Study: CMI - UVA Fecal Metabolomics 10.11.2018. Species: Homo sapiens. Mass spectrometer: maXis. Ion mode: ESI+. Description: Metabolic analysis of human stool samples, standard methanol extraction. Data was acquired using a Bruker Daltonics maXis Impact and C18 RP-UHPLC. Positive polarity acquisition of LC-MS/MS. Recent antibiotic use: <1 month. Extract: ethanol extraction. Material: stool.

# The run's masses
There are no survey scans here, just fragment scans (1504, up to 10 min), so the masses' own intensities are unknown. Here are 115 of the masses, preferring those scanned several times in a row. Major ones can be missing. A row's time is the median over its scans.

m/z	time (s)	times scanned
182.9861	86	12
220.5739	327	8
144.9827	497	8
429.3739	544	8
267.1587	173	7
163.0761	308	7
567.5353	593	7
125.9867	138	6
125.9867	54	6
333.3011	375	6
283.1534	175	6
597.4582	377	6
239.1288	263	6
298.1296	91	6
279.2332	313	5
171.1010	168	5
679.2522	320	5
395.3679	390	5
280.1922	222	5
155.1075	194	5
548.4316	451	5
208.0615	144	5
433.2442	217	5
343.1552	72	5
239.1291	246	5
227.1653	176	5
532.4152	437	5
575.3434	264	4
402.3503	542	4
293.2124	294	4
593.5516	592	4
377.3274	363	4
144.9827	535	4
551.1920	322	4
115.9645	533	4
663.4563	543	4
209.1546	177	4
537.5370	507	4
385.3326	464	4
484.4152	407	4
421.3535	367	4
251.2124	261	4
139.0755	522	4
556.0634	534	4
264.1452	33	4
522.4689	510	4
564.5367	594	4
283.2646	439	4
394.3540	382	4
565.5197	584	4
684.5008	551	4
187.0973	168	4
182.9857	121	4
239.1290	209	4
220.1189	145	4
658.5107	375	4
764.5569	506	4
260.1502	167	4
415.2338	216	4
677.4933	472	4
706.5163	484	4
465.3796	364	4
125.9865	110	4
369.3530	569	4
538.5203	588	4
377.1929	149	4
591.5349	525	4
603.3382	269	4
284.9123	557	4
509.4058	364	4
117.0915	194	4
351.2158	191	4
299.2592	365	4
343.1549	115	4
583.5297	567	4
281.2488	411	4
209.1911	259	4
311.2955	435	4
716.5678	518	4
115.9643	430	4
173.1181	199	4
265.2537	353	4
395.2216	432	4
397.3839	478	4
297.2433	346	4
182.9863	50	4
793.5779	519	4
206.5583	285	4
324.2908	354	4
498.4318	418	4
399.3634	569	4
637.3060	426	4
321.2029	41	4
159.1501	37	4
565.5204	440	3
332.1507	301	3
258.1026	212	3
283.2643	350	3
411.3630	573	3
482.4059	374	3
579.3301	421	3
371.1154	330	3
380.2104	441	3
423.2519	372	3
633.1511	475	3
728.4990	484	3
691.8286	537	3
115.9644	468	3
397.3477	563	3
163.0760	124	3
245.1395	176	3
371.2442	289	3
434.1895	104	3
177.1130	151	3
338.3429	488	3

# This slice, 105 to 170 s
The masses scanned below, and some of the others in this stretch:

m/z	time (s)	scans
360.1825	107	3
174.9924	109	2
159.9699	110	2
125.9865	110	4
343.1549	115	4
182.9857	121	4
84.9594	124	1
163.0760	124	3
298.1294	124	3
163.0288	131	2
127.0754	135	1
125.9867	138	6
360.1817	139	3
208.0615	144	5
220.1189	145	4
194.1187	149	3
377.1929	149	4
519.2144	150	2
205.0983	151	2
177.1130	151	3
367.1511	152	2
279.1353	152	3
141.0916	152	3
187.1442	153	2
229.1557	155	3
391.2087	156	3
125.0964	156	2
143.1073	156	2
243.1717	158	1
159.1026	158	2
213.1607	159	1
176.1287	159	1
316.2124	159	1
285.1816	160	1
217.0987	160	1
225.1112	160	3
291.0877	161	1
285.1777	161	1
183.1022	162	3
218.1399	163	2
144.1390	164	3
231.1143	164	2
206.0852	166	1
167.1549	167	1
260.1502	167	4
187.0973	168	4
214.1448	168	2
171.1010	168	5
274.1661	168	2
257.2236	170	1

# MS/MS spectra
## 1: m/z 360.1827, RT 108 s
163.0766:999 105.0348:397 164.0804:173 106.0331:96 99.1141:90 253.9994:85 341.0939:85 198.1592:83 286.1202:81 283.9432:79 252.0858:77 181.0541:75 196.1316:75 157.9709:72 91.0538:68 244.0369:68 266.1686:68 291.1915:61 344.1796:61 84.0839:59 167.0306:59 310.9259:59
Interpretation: The ion is C20H26NO5+.
Peak assignments: 91.0538: C7H7+; 105.0348: C7H5O+; 163.0766: C10H11O2+; 252.0858: C12H14NO5+

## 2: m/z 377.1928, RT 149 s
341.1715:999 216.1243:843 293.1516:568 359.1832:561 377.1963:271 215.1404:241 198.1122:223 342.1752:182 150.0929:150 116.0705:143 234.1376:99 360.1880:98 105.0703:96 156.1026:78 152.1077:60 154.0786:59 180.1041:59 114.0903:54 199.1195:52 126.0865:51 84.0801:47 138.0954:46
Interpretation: Ion C16H29N2O8+, likely [M+H]+ of C16H28N2O8; structure open. Class: Carboxylic acids and derivatives.
Structure candidates for C16H28N2O8 [M+H]+, most likely first: CC(C)C(NCC(=O)C(O)C(O)C(O)CO)C(=O)N1CCCC1C(=O)O (in silico), p=0.14; other, p=0.86
Peak assignments: 84.0801: C5H10N+; 105.0703: C8H9+; 116.0705: C5H10NO2+; 152.1077: C9H14NO+; 156.1026: C8H14NO2+; 198.1122: C10H16NO3+; 215.1404: C10H19N2O3+; 216.1243: C10H18NO4+; 293.1516: C15H21N2O4+; 341.1715: C16H25N2O6+ (loss of 2 H2O); 359.1832: C16H27N2O7+ (loss of H2O); 377.1963: precursor

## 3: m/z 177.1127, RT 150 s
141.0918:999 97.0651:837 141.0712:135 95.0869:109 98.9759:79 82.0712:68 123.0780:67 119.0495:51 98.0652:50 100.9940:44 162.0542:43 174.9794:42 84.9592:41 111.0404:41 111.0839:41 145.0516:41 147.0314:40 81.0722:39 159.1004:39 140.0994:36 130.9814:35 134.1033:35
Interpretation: Ion C8H17O4+, likely [M+H]+ of C8H16O4; structure open.
Structure candidates for C8H16O4 [M+H]+, most likely first: 2,3,5,6-tetramethyl-1,4-dioxane-2,5-diol, CC1OC(C)(O)C(C)OC1(C)O, p=0.06; 2,4,6-trimethyloxane-3,4,5-triol, CC1OC(C)C(O)C(C)(O)C1O, p=0.04; other, p=0.90
Peak assignments: 97.0651: C6H9O+; 141.0918: C8H13O2+ (loss of 2 H2O)

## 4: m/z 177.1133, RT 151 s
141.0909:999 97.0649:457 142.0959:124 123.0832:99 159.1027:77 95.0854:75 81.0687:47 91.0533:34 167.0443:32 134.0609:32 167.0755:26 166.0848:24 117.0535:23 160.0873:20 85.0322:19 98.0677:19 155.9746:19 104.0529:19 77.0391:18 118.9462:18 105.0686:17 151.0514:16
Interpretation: The ion is C8H17O4+. Possibly formed in the source.
Peak assignments: 95.0854: C7H11+; 97.0649: C6H9O+; 141.0909: C8H13O2+ (loss of 2 H2O); 159.1027: C8H15O3+ (loss of H2O)

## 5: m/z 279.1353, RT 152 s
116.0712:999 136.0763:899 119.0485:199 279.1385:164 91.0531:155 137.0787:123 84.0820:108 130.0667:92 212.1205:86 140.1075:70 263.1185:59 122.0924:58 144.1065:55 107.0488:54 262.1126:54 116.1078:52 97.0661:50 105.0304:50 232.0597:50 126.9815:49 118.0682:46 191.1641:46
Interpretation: Tentative: tyrosyl-proline (C14H18N2O4, [M+H]+), NC(Cc1ccc(O)cc1)C(=O)N1CCCC1C(=O)O, or a close isomer.
Peak assignments: 84.0820: C5H10N+; 116.0712: C5H10NO2+; 119.0485: C8H7O+; 136.0763: C8H10NO+

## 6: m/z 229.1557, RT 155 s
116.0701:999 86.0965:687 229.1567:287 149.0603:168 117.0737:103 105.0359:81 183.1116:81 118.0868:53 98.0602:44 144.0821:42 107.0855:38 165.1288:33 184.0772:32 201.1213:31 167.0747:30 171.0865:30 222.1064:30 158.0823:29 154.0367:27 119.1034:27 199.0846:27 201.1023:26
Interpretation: Ion C11H21N2O3+, likely [M+H]+ of C11H20N2O3; structure open. Class: Carboxylic acids and derivatives.
Peak assignments: 86.0965: C5H12N+; 98.0602: C5H8NO+; 116.0701: C5H10NO2+; 118.0868: C5H12NO2+; 144.0821: C10H10N+; 229.1567: precursor

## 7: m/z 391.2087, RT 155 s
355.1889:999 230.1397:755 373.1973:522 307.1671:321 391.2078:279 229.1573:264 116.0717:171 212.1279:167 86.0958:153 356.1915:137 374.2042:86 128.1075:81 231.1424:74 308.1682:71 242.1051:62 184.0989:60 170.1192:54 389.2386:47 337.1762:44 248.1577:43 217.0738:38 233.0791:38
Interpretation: Ion C17H31N2O8+, likely [M+H]+ of C17H30N2O8; structure open. Class: Carboxylic acids and derivatives.
Structure candidates for C17H30N2O8 [M+H]+, most likely first: CC(C)CC(NCC(=O)C(O)C(O)C(O)CO)C(=O)N1CCCC1C(=O)O (in silico), p=0.17; CCC(C)C(NCC(=O)C(O)C(O)C(O)CO)C(=O)N1CCCC1C(=O)O (in silico), p=0.03; other, p=0.80
Peak assignments: 86.0958: C5H12N+; 116.0717: C5H10NO2+; 128.1075: C7H14NO+; 212.1279: C11H18NO3+; 230.1397: C11H20NO4+; 307.1671: C16H23N2O4+; 337.1762: C17H25N2O5+ (loss of 3 H2O); 355.1889: C17H27N2O6+ (loss of 2 H2O); 373.1973: C17H29N2O7+ (loss of H2O); 391.2078: precursor

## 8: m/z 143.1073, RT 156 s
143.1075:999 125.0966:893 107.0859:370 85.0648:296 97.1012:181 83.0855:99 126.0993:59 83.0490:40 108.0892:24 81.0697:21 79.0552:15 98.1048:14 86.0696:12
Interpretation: Ion C8H15O2+, likely [M+H]+ of C8H14O2; structure open.
Peak assignments: 83.0490: C5H7O+ (loss of C3H8O); 83.0855: C6H11+ (loss of C2H4O2); 85.0648: C5H9O+ (loss of C3H6O); 97.1012: C7H13+ (loss of CH2O2); 107.0859: C8H11+ (loss of 2 H2O); 125.0966: C8H13O+ (loss of H2O); 143.1075: precursor

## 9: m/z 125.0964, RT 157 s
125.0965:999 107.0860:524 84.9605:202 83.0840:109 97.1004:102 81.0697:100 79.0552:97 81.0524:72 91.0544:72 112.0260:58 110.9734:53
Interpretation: Appears at about the same time as scan 8, and together they fit one molecule, C8H14O2, as [M+H]+ there and [M+H-H2O]+ here. The ion is then C8H13O+.
Peak assignments: 79.0552: C6H7+ (loss of C2H6O); 81.0697: C6H9+ (loss of C2H4O); 91.0544: C7H7+; 97.1004: C7H13+ (loss of CO); 107.0860: C8H11+ (loss of H2O); 125.0965: precursor

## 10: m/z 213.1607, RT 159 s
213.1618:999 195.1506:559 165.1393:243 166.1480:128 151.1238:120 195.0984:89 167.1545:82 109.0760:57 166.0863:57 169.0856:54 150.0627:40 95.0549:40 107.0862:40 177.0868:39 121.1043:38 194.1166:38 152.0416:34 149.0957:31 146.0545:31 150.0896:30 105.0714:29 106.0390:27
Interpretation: The ion is C11H21N2O2+.
Peak assignments: 107.0862: C8H11+; 109.0760: C6H9N2+; 149.0957: C10H13O+; 151.1238: C9H15N2+ (loss of C2H6O2); 165.1393: C10H17N2+ (loss of CH4O2); 167.1545: C10H19N2+ (loss of CH2O2); 195.1506: C11H19N2O+ (loss of H2O); 213.1618: precursor

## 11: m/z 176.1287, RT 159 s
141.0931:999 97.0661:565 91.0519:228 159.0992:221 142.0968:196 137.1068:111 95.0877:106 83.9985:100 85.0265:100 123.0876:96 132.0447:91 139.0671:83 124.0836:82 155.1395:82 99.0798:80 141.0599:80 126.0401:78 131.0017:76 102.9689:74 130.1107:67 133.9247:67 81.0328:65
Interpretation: The ion is C8H18NO3+.

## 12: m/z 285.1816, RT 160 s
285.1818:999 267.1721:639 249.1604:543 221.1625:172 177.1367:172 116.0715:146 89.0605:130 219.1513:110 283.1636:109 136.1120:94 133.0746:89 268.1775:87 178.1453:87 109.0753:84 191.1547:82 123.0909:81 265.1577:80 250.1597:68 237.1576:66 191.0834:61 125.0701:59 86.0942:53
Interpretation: Ion C14H25N2O4+, likely [M+H]+ of C14H24N2O4; structure open.
Peak assignments: 109.0753: C6H9N2+; 116.0715: C5H10NO2+; 123.0909: C7H11N2+; 136.1120: C9H14N+; 178.1453: C8H20NO3+; 191.1547: C12H19N2+ (loss of C2H6O4); 249.1604: C14H21N2O2+ (loss of 2 H2O); 267.1721: C14H23N2O3+ (loss of H2O); 285.1818: precursor

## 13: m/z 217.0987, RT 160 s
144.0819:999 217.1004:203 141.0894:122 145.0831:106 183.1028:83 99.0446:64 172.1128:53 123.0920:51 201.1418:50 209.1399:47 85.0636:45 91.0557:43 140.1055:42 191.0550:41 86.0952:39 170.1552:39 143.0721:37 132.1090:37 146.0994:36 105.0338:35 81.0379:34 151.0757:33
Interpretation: Ion formula probably C12H13N2O2+.
Peak assignments: 99.0446: C5H7O2+; 144.0819: C10H10N+ (loss of C2H3NO2)

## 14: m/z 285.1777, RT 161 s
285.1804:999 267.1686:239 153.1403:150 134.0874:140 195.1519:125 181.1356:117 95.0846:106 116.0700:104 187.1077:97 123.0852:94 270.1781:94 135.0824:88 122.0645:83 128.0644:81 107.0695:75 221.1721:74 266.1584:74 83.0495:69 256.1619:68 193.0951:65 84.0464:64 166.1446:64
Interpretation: Low-mass fragments fit 116.0700 C5H10NO2+, 107.0695 C4H11O3+.

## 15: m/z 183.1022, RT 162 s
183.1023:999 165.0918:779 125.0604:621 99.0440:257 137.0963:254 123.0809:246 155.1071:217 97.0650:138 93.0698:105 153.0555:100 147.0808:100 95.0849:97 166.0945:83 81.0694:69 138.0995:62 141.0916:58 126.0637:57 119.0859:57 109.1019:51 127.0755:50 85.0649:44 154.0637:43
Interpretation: The ion is C10H15O3+.
Peak assignments: 81.0694: C6H9+; 85.0649: C5H9O+ (loss of C5H6O2); 93.0698: C7H9+ (loss of C3H6O3); 95.0849: C7H11+ (loss of C3H4O3); 97.0650: C6H9O+ (loss of C4H6O2); 99.0440: C5H7O2+ (loss of C5H8O); 109.1019: C8H13+ (loss of C2H2O3); 119.0859: C9H11+ (loss of CH2O2 + H2O); 123.0809: C8H11O+ (loss of C2H4O2); 125.0604: C7H9O2+ (loss of C3H6O); 127.0755: C7H11O2+ (loss of C3H4O); 137.0963: C9H13O+ (loss of CH2O2); 141.0916: C8H13O2+ (loss of C2H2O); 147.0808: C10H11O+ (loss of 2 H2O); 153.0555: C8H9O3+ (loss of C2H6); 155.1071: C9H15O2+ (loss of CO); 165.0918: C10H13O2+ (loss of H2O); 183.1023: precursor

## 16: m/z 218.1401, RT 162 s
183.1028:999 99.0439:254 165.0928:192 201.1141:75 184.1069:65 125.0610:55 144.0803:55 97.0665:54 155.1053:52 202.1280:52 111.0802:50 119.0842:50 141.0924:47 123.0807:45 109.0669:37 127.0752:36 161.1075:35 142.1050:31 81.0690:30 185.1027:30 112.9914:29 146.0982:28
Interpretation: Ion C10H20NO4+, likely [M+NH4]+ of C10H16O4; structure open.
Structure candidates for C10H16O4 [M+NH4]+, most likely first: 6,9-dioxo-decanoic acid, CC(=O)CCC(=O)CCCCC(=O)O, p=0.17; other, p=0.83
Peak assignments: 99.0439: C5H7O2+; 111.0802: C7H11O+; 123.0807: C8H11O+; 125.0610: C7H9O2+; 141.0924: C8H13O2+ (loss of C2H7NO2); 183.1028: C10H15O3+ (loss of H2O + NH3)

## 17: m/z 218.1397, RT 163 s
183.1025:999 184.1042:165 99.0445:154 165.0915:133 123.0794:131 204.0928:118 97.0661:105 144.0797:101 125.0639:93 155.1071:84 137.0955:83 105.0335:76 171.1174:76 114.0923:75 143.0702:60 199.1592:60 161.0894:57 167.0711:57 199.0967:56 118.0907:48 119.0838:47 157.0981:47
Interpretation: The ion is C10H20NO4+.
Peak assignments: 97.0661: C6H9O+; 99.0445: C5H7O2+; 105.0335: C7H5O+; 114.0923: C6H12NO+; 137.0955: C9H13O+; 143.0702: C7H11O3+ (loss of C3H9NO); 155.1071: C9H15O2+ (loss of CH5NO2); 165.0915: C10H13O2+ (loss of 2 H2O + NH3); 183.1025: C10H15O3+ (loss of H2O + NH3)

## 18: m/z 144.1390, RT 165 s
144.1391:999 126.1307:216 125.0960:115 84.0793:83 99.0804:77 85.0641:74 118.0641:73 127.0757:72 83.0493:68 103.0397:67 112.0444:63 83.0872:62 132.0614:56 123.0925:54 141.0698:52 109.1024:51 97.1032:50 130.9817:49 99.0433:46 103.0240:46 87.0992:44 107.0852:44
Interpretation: The ion is C8H18NO+.

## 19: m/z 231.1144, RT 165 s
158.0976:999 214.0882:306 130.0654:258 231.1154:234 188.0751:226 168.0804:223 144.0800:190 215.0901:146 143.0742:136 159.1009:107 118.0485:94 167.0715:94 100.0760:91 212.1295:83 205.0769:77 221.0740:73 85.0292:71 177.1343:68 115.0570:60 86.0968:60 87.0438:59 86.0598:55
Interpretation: Tentatively Tetrahydroharman-3-carboxylic acid, CC1NC(C(=O)O)Cc2c1[nH]c1ccccc21 or a related isomer (C13H14N2O2, [M+H]+).
Structure candidates for C13H14N2O2 [M+H]+, most likely first: Tetrahydroharman-3-carboxylic acid, CC1NC(C(=O)O)Cc2c1[nH]c1ccccc21, p=0.32; other, p=0.68
Peak assignments: 85.0292: C4H5O2+; 86.0598: C4H8NO+; 87.0438: C4H7O2+; 100.0760: C5H10NO+; 130.0654: C9H8N+; 143.0742: C10H9N+•; 144.0800: C10H10N+ (loss of C3H5NO2); 158.0976: C11H12N+ (loss of C2H3NO2); 168.0804: C12H10N+ (loss of CH5NO2); 214.0882: C13H12NO2+ (loss of NH3); 231.1154: precursor

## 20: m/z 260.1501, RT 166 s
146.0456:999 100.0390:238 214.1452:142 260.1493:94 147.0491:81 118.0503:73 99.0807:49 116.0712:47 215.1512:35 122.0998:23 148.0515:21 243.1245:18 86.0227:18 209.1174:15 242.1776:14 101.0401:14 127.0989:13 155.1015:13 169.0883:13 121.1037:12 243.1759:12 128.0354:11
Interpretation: Ion C12H22NO5+, likely [M+H]+ of C12H21NO5; structure open. Class: Carboxylic acids and derivatives.
Structure candidates for C12H21NO5 [M+H]+, most likely first: CCCCCC(=O)CC(NC(C)C(=O)O)C(=O)O (in silico), p=0.20; other, p=0.80
Peak assignments: 99.0807: C6H11O+; 100.0390: C4H6NO2+; 116.0712: C5H10NO2+; 118.0503: C4H8NO3+; 146.0456: C5H8NO4+; 214.1452: C11H20NO3+ (loss of CH2O2)

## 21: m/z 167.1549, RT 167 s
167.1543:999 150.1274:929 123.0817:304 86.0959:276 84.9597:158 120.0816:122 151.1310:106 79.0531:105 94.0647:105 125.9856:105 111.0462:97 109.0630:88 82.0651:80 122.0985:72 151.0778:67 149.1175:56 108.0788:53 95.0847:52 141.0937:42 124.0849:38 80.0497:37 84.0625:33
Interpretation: The ion is C10H19N2+.
Peak assignments: 82.0651: C5H8N+ (loss of C5H11N); 86.0959: C5H12N+ (loss of C5H7N); 94.0647: C6H8N+ (loss of C4H11N); 95.0847: C7H11+ (loss of C3H8N2); 150.1274: C10H16N+ (loss of NH3); 167.1543: precursor

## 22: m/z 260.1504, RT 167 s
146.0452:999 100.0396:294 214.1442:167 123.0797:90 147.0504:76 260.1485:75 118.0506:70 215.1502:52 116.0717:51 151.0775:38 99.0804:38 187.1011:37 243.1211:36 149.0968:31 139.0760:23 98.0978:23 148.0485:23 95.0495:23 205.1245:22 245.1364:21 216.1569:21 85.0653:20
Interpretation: Ion C12H22NO5+, likely [M+H]+ of C12H21NO5; structure open. Class: Carboxylic acids and derivatives.
Structure candidates for C12H21NO5 [M+H]+, most likely first: CCCCCC(=O)CC(NC(C)C(=O)O)C(=O)O (in silico), p=0.20; other, p=0.80
Peak assignments: 100.0396: C4H6NO2+; 116.0717: C5H10NO2+; 118.0506: C4H8NO3+; 123.0797: C8H11O+; 146.0452: C5H8NO4+; 214.1442: C11H20NO3+ (loss of CH2O2); 260.1485: precursor

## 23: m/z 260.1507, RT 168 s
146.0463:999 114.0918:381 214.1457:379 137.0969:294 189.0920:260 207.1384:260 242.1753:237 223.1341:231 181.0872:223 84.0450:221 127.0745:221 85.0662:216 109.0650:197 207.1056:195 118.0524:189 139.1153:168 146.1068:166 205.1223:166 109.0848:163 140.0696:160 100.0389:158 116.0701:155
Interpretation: Ion C12H22NO5+, likely [M+H]+ of C12H21NO5; structure open.

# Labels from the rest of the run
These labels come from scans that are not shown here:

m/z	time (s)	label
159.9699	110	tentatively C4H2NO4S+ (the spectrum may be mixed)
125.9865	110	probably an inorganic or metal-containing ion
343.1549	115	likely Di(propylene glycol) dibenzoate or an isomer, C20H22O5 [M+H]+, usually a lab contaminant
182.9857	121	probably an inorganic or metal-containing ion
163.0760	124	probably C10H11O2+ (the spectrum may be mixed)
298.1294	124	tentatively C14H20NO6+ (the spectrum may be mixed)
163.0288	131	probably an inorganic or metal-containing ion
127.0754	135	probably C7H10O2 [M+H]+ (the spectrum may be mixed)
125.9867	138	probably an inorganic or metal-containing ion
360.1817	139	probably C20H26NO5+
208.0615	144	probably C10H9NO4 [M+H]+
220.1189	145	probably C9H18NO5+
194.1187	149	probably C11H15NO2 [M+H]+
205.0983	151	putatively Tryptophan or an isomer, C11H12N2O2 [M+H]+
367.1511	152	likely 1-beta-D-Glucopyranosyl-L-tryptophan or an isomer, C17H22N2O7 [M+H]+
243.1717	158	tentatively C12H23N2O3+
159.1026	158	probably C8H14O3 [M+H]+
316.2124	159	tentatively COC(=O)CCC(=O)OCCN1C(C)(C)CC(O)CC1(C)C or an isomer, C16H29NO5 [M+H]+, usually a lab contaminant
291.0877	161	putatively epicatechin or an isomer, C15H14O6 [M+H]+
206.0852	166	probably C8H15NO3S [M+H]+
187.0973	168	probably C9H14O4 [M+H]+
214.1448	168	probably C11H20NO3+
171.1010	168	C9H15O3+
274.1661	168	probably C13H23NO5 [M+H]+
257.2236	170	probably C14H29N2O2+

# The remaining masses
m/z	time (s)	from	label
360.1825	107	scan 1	C20H26NO5+
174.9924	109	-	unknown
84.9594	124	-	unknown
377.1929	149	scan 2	probably C16H28N2O8 [M+H]+
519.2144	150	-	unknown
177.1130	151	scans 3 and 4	probably C8H16O4 [M+H]+
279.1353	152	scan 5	tentatively tyrosyl-proline or an isomer, C14H18N2O4 [M+H]+
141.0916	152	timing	probably [M+H-2H2O]+ of the molecule that gives 177.1130 (C8H16O4)
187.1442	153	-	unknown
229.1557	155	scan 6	probably C11H20N2O3 [M+H]+
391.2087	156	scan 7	probably C17H30N2O8 [M+H]+
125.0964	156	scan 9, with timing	probably [M+H-H2O]+ of the molecule that gives 143.1073 (C8H14O2)
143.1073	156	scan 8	probably C8H14O2 [M+H]+
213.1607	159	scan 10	C11H21N2O2+
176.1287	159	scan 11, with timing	probably [M+NH4]+ of the molecule that gives 159.1026 (C8H14O3)
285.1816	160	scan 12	probably C14H24N2O4 [M+H]+
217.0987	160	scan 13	tentatively C12H13N2O2+
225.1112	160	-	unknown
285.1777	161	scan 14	unknown
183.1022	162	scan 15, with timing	probably [M+H-H2O]+ of the molecule that gives 218.1399 (C10H16O4)
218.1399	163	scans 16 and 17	probably C10H16O4 [M+NH4]+
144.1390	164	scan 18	probably C8H18NO+
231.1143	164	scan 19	tentatively Tetrahydroharman-3-carboxylic acid or an isomer, C13H14N2O2 [M+H]+
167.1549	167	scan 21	C10H19N2+
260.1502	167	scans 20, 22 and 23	probably C12H21NO5 [M+H]+

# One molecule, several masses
- At 151 s, 2 masses probably come from one molecule, C8H16O4: 177.1130 [M+H]+ and 141.0916 [M+H-2H2O]+.
- At 156 s, 2 masses probably come from one molecule, C8H14O2: 143.1073 [M+H]+ and 125.0964 [M+H-H2O]+.
- At 158 s, 2 masses probably come from one molecule, C8H14O3: 159.1026 [M+H]+ and 176.1287 [M+NH4]+.
- At 163 s, 2 masses probably come from one molecule, C10H16O4: 218.1399 [M+NH4]+ and 183.1022 [M+H-H2O]+.